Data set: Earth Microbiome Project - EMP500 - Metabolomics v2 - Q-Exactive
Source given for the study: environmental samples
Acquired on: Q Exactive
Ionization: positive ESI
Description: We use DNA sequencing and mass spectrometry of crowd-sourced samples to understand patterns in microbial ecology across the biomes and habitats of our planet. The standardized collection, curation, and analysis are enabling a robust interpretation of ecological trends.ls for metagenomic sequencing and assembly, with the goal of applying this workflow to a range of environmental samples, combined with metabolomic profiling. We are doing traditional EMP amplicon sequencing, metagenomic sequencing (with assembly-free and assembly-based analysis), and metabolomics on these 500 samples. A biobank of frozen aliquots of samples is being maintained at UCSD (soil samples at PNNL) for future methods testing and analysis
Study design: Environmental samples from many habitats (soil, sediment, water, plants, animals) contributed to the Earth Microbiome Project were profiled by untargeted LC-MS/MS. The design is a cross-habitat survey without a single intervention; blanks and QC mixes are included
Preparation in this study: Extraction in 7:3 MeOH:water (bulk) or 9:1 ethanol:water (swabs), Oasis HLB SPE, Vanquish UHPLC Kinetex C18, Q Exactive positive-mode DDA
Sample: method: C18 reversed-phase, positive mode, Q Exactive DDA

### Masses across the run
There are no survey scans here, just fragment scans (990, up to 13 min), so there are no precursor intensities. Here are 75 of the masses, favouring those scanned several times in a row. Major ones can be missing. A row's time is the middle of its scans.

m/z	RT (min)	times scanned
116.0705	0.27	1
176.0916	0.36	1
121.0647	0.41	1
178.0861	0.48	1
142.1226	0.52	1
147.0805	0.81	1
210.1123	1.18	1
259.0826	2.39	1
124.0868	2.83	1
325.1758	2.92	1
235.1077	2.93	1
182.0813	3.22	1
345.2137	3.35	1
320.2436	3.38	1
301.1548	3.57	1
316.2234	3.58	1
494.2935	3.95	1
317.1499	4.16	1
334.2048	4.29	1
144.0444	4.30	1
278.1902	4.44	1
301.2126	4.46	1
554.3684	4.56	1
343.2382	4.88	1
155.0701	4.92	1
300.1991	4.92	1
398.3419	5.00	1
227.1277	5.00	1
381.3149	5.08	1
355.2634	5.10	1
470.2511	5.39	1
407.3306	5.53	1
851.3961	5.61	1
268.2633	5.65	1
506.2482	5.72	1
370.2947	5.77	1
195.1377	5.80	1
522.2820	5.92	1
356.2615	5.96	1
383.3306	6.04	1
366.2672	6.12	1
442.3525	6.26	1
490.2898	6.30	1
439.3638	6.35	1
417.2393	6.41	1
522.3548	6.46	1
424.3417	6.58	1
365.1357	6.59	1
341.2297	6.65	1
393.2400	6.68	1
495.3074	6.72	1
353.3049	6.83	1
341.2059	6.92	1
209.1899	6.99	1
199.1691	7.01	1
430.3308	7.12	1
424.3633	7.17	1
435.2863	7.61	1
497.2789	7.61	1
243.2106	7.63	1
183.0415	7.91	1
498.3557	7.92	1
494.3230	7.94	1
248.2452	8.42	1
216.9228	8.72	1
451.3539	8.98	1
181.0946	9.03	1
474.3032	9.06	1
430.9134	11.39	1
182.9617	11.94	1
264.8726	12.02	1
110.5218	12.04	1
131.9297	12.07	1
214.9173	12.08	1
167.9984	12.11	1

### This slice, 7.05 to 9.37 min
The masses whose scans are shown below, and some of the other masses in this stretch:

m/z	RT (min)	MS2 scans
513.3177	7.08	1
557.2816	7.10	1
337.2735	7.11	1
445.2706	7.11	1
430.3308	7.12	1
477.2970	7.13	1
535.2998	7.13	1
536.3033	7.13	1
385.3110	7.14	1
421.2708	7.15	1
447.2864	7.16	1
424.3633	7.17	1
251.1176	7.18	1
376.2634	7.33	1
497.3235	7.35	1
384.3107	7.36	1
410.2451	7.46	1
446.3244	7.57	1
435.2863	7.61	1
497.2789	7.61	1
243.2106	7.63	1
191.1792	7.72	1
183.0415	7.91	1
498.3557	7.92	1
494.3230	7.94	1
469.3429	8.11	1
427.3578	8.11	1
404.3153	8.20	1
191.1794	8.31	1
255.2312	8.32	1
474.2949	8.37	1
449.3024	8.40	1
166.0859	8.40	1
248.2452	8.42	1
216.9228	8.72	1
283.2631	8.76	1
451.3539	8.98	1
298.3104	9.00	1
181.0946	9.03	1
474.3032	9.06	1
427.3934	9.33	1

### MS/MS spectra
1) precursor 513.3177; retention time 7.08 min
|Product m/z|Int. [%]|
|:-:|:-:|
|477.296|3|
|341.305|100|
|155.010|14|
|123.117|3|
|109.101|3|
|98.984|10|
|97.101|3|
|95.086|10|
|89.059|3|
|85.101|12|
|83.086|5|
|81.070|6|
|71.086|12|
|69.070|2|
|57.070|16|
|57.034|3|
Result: Likely the lipid LPG 18:0 (C24H49O9P, [M+H]+). Confidence 0.71.
Assigned peaks: 57.070: C4H9+ | 71.086: C5H11+ | 81.070: C6H9+ | 83.086: C6H11+ | 85.101: C6H13+ | 95.086: C7H11+ | 98.984: H4O4P+ | 155.010: C3H8O5P+ | 341.305: C21H41O3+

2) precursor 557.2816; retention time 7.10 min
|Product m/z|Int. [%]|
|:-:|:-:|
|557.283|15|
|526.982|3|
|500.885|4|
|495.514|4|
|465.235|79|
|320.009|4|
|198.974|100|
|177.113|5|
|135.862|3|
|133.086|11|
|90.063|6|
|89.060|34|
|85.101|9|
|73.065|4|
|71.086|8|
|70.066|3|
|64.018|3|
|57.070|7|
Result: Comes out with scan 1, and the two masses fit one molecule, C24H49O9P, as [M+H]+ there and [M+2Na-H]+ here. From this scan alone: Small ions: 133.086 C6H13O3+, 89.060 C4H9O2+, 85.101 C6H13+, 71.086 C5H11+, 57.070 C4H9+. Possible markers: 89.060 (polyethylene glycol unit). Formula candidates: C25H41N4O10+ 0.09.

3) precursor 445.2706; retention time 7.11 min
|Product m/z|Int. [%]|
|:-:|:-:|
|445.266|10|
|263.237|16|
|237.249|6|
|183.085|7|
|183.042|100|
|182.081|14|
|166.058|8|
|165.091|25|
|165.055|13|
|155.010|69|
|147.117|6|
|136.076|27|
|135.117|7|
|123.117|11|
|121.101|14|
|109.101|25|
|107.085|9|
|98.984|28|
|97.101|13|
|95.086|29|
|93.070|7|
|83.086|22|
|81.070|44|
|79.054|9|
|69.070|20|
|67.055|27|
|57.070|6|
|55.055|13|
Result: Ion formula probably C28H38NaO3+. This ion alone may not settle the call. Confidence 0.75.
Assigned peaks: 55.055: C4H7+ | 57.070: C4H9+ | 67.055: C5H7+ | 69.070: C5H9+ | 79.054: C6H7+ | 81.070: C6H9+ | 83.086: C6H11+ | 93.070: C7H9+ | 95.086: C7H11+ | 97.101: C7H13+ | 107.085: C8H11+ | 109.101: C8H13+ | 121.101: C9H13+ | 123.117: C9H15+ | 135.117: C10H15+ | 147.117: C11H15+ | 165.055: C9H9O3+ | 165.091: C10H13O2+ | 183.042: C10H8NaO2+ | 263.237: C18H31O+ | 445.266: precursor

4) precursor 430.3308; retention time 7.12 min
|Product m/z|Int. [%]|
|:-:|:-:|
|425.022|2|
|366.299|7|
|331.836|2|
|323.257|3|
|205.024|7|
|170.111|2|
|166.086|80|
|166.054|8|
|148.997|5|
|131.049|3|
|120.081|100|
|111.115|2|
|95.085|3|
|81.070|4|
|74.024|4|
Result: A weak lead: FA 18:1 amide of phenylalanine, C27H43NO3, [M+H]+. Confidence 0.53.
Assigned peaks: 120.081: C8H10N+ | 166.086: C9H12NO2+ | 366.299: C22H40NO3+ loss of C5H4

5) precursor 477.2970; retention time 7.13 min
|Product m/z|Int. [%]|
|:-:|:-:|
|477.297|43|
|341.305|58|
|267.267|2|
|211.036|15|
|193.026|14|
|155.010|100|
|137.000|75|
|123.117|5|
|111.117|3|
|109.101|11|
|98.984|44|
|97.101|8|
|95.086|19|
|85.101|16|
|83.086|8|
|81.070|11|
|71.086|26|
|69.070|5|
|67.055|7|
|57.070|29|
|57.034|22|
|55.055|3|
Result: Comes out with scan 1, and together they fit one molecule, C24H49O9P, as [M+H]+ there and [M+H-2H2O]+ here. That would make the ion C24H46O7P+.
Assigned peaks: 57.034: C3H5O+ | 57.070: C4H9+ | 67.055: C5H7+ | 69.070: C5H9+ | 71.086: C5H11+ | 81.070: C6H9+ | 83.086: C6H11+ | 85.101: C6H13+ | 95.086: C7H11+ | 97.101: C7H13+ | 98.984: H4O4P+ | 109.101: C8H13+ | 123.117: C9H15+ | 137.000: C3H6O4P+ | 155.010: C3H8O5P+ | 193.026: C6H10O5P+ | 211.036: C6H12O6P+ | 341.305: C21H41O3+ | 477.297: precursor

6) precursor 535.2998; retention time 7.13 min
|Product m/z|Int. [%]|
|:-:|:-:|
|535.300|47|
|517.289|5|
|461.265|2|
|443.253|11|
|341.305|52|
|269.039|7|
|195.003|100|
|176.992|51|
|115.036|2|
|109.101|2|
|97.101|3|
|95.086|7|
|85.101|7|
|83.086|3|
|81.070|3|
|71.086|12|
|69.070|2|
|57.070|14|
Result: Elutes with scan 1, and together they fit one molecule, C24H49O9P, as [M+H]+ there and [M+Na]+ here. [M+Na]+ of LPG 18:0, C24H49O9P. Confidence 0.91.
Assigned peaks: 57.070: C4H9+ | 71.086: C5H11+ | 85.101: C6H13+ | 95.086: C7H11+ | 176.992: C3H7NaO5P+ | 195.003: C3H9NaO6P+ | 341.305: C21H41O3+ | 443.253: C21H41NaO6P+ loss of C3H8O3 | 517.289: C24H47NaO8P+ loss of H2O | 535.300: precursor

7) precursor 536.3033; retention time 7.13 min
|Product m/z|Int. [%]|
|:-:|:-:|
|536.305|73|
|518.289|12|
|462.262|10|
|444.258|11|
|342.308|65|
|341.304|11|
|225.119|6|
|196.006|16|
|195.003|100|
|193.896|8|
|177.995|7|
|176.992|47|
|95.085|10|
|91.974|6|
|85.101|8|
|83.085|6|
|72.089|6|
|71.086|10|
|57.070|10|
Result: Likely the lipid LPG 18:0 (C24H49O9P, [M+Na]+). The selected precursor is its M+1 isotope peak. Confidence 0.85.

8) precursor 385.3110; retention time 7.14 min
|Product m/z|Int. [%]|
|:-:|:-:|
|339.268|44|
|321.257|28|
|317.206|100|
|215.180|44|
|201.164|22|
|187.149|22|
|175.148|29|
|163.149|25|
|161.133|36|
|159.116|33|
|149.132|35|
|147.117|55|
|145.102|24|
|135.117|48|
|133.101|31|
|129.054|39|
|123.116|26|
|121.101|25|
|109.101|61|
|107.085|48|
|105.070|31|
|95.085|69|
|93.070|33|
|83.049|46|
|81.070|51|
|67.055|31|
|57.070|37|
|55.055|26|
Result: Composition C26H41O2+; not identified further. Confidence 0.98. Class: Steroids and steroid derivatives.
Assigned peaks: 55.055: C4H7+ | 57.070: C4H9+ | 67.055: C5H7+ | 81.070: C6H9+ | 83.049: C5H7O+ | 93.070: C7H9+ | 95.085: C7H11+ | 105.070: C8H9+ | 107.085: C8H11+ | 109.101: C8H13+ | 121.101: C9H13+ | 123.116: C9H15+ | 133.101: C10H13+ | 135.117: C10H15+ | 145.102: C11H13+ | 147.117: C11H15+ | 149.132: C11H17+ | 159.116: C12H15+ | 161.133: C12H17+ | 163.149: C12H19+ | 175.148: C13H19+ | 187.149: C14H19+ | 201.164: C15H21+ | 215.180: C16H23+ | 321.257: C24H33+ | 339.268: C24H35O+ loss of C2H6O

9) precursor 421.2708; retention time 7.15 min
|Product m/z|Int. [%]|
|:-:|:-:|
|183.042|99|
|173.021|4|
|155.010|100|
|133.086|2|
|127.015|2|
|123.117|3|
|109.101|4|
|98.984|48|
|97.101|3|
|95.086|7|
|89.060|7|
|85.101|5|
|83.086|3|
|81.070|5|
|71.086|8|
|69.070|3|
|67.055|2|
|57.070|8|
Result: Ion formula probably C21H42O6P+. Confidence 0.58.
Assigned peaks: 57.070: C4H9+ | 71.086: C5H11+ | 81.070: C6H9+ | 85.101: C6H13+ | 95.086: C7H11+ | 98.984: H4O4P+ | 155.010: C3H8O5P+ | 183.042: C5H12O5P+

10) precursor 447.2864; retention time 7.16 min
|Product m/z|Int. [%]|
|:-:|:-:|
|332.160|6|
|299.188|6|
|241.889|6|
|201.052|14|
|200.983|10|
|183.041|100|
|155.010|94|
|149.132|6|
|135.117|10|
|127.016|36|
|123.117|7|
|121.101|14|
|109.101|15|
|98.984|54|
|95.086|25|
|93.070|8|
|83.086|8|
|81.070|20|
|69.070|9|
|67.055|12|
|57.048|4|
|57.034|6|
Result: Ion formula probably C28H40NaO3+. This ion alone may not settle the call. Confidence 0.89.
Assigned peaks: 57.034: C3H5O+ | 67.055: C5H7+ | 69.070: C5H9+ | 81.070: C6H9+ | 83.086: C6H11+ | 93.070: C7H9+ | 95.086: C7H11+ | 109.101: C8H13+ | 121.101: C9H13+ | 123.117: C9H15+ | 127.016: C7H4NaO+ | 135.117: C10H15+ | 149.132: C11H17+ | 183.041: C10H8NaO2+ | 201.052: C10H10NaO3+

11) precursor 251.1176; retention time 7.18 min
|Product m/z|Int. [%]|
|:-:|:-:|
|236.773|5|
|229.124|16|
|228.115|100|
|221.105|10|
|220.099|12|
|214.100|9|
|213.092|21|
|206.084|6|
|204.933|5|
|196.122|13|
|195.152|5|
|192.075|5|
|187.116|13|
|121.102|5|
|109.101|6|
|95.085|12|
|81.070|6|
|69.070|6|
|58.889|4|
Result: Small ions: 109.101 C8H13+, 95.085 C7H11+, 81.070 C6H9+, 69.070 C5H9+.

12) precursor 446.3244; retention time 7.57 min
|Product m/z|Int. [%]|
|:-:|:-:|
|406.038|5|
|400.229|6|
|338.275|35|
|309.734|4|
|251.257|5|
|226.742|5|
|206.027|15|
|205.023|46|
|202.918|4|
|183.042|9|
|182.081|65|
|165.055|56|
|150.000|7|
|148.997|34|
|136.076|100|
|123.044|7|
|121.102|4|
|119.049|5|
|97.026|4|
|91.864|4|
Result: Small ions: 136.076 C8H10NO+, 123.044 C7H7O2+. Possible markers: 136.076 (tyrosine immonium). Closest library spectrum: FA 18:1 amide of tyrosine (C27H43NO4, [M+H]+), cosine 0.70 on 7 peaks; too weak to name it.

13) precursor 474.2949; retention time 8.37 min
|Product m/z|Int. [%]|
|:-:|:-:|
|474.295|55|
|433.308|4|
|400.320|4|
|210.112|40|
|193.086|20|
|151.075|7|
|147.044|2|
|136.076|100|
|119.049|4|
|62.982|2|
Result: Formula candidates: C22H46NNaO6P+ 0.51. If right, neutral C22H46NO6P, [M+Na]+. Under C22H46NNaO6P+: assigned product ions: 210.112 C11H16NO3+, 193.086 C11H13O3+, 151.075 C9H11O2+, 136.076 C8H10NO+, 119.049 C8H7O+.

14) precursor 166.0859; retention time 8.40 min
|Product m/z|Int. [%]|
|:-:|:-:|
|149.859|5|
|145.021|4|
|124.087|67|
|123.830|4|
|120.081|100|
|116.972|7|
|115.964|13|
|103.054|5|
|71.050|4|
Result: [M+H]+ of C9H11NO2, probably Phenylalanine, NC(Cc1ccccc1)C(=O)O. Confidence 0.87. Class: Carboxylic acids and derivatives.
Assigned peaks: 103.054: C8H7+ loss of CH5NO2 | 120.081: C8H10N+ phenylalanine immonium
Structure candidates for C9H11NO2 [M+H]+, most likely first: Phenylalanine, NC(Cc1ccccc1)C(=O)O, p=0.87 | something else, p=0.13

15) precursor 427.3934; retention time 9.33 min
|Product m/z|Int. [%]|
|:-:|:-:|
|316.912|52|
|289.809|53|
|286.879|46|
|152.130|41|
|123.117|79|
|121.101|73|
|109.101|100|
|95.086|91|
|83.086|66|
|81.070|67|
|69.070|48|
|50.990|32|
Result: C30H51O+; most likely C30H50O as [M+H]+. No structure assigned. Confidence 0.80.
Assigned peaks: 69.070: C5H9+ | 81.070: C6H9+ | 83.086: C6H11+ | 95.086: C7H11+ | 109.101: C8H13+ | 121.101: C9H13+ | 123.117: C9H15+
Structure candidates for C30H50O [M+H]+, most likely first: obtusifoliol, C=C(CCC(C)C1CCC2(C)C3=C(CCC12C)C1(C)CCC(O)C(C)C1CC3)C(C)C, p=0.32 | Citrostadienol, CC=C(CCC(C)C1CCC2C3=CCC4C(C)C(O)CCC4(C)C3CCC21C)C(C)C, p=0.17 | Butyrospermol, CC(C)=CCCC(C)C1CCC2(C)C3=CCC4C(C)(C)C(O)CCC4(C)C3CCC12C, p=0.08 | CC(C)C(=O)CCC(C)C1CCC2(C)C3=C(CCC12C)C1(C)CCCC(C)(C)C1CC3, p=0.04 | lanosterol, CC(C)=CCCC(C)C1CCC2(C)C3=C(CCC12C)C1(C)CCC(O)C(C)(C)C1CC3, p=0.03 | something else, p=0.36

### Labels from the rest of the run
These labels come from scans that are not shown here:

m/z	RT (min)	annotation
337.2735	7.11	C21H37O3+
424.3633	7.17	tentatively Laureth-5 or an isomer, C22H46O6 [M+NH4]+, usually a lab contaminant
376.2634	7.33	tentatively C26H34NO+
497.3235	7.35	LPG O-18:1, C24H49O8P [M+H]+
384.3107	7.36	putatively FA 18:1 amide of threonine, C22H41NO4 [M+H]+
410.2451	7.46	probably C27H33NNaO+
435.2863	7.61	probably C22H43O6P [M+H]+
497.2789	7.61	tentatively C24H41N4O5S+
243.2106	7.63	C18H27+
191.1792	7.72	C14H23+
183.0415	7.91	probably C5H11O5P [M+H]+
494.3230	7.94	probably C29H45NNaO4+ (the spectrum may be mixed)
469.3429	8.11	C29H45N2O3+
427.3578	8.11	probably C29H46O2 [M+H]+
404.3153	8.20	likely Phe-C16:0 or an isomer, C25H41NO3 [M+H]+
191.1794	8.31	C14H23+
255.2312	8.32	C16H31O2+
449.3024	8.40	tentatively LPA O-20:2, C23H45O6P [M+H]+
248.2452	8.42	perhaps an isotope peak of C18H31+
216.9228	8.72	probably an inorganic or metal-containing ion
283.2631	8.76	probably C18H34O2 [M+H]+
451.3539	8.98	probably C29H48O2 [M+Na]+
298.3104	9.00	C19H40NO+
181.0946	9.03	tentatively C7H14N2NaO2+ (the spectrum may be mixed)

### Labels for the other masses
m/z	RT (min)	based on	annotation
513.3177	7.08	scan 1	likely LPG 18:0, C24H49O9P [M+H]+
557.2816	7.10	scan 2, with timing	probably [M+2Na-H]+ of the molecule that gives 513.3177 (likely LPG 18:0)
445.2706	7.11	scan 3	tentatively C28H38NaO3+
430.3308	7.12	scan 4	tentatively FA 18:1 amide of phenylalanine, C27H43NO3 [M+H]+
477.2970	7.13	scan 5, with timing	probably [M+H-2H2O]+ of the molecule that gives 513.3177 (likely LPG 18:0)
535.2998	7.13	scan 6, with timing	probably [M+Na]+ of the molecule that gives 513.3177 (likely LPG 18:0)
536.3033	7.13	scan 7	perhaps an isotope peak of C24H49NaO9P+
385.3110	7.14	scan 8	C26H41O2+
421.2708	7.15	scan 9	tentatively C21H42O6P+
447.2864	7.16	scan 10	tentatively C28H40NaO3+
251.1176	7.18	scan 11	unassigned
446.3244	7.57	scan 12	unassigned
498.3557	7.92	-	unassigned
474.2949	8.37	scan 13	unassigned
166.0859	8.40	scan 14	likely Phenylalanine, C9H11NO2 [M+H]+
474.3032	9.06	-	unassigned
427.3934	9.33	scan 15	probably C30H50O [M+H]+

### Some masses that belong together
- At 7.08 min, 4 masses probably come from one molecule, likely LPG 18:0 (C24H49O9P): 513.3177 [M+H]+, 535.2998 [M+Na]+, 477.2970 [M+H-2H2O]+ and 557.2816 [M+2Na-H]+.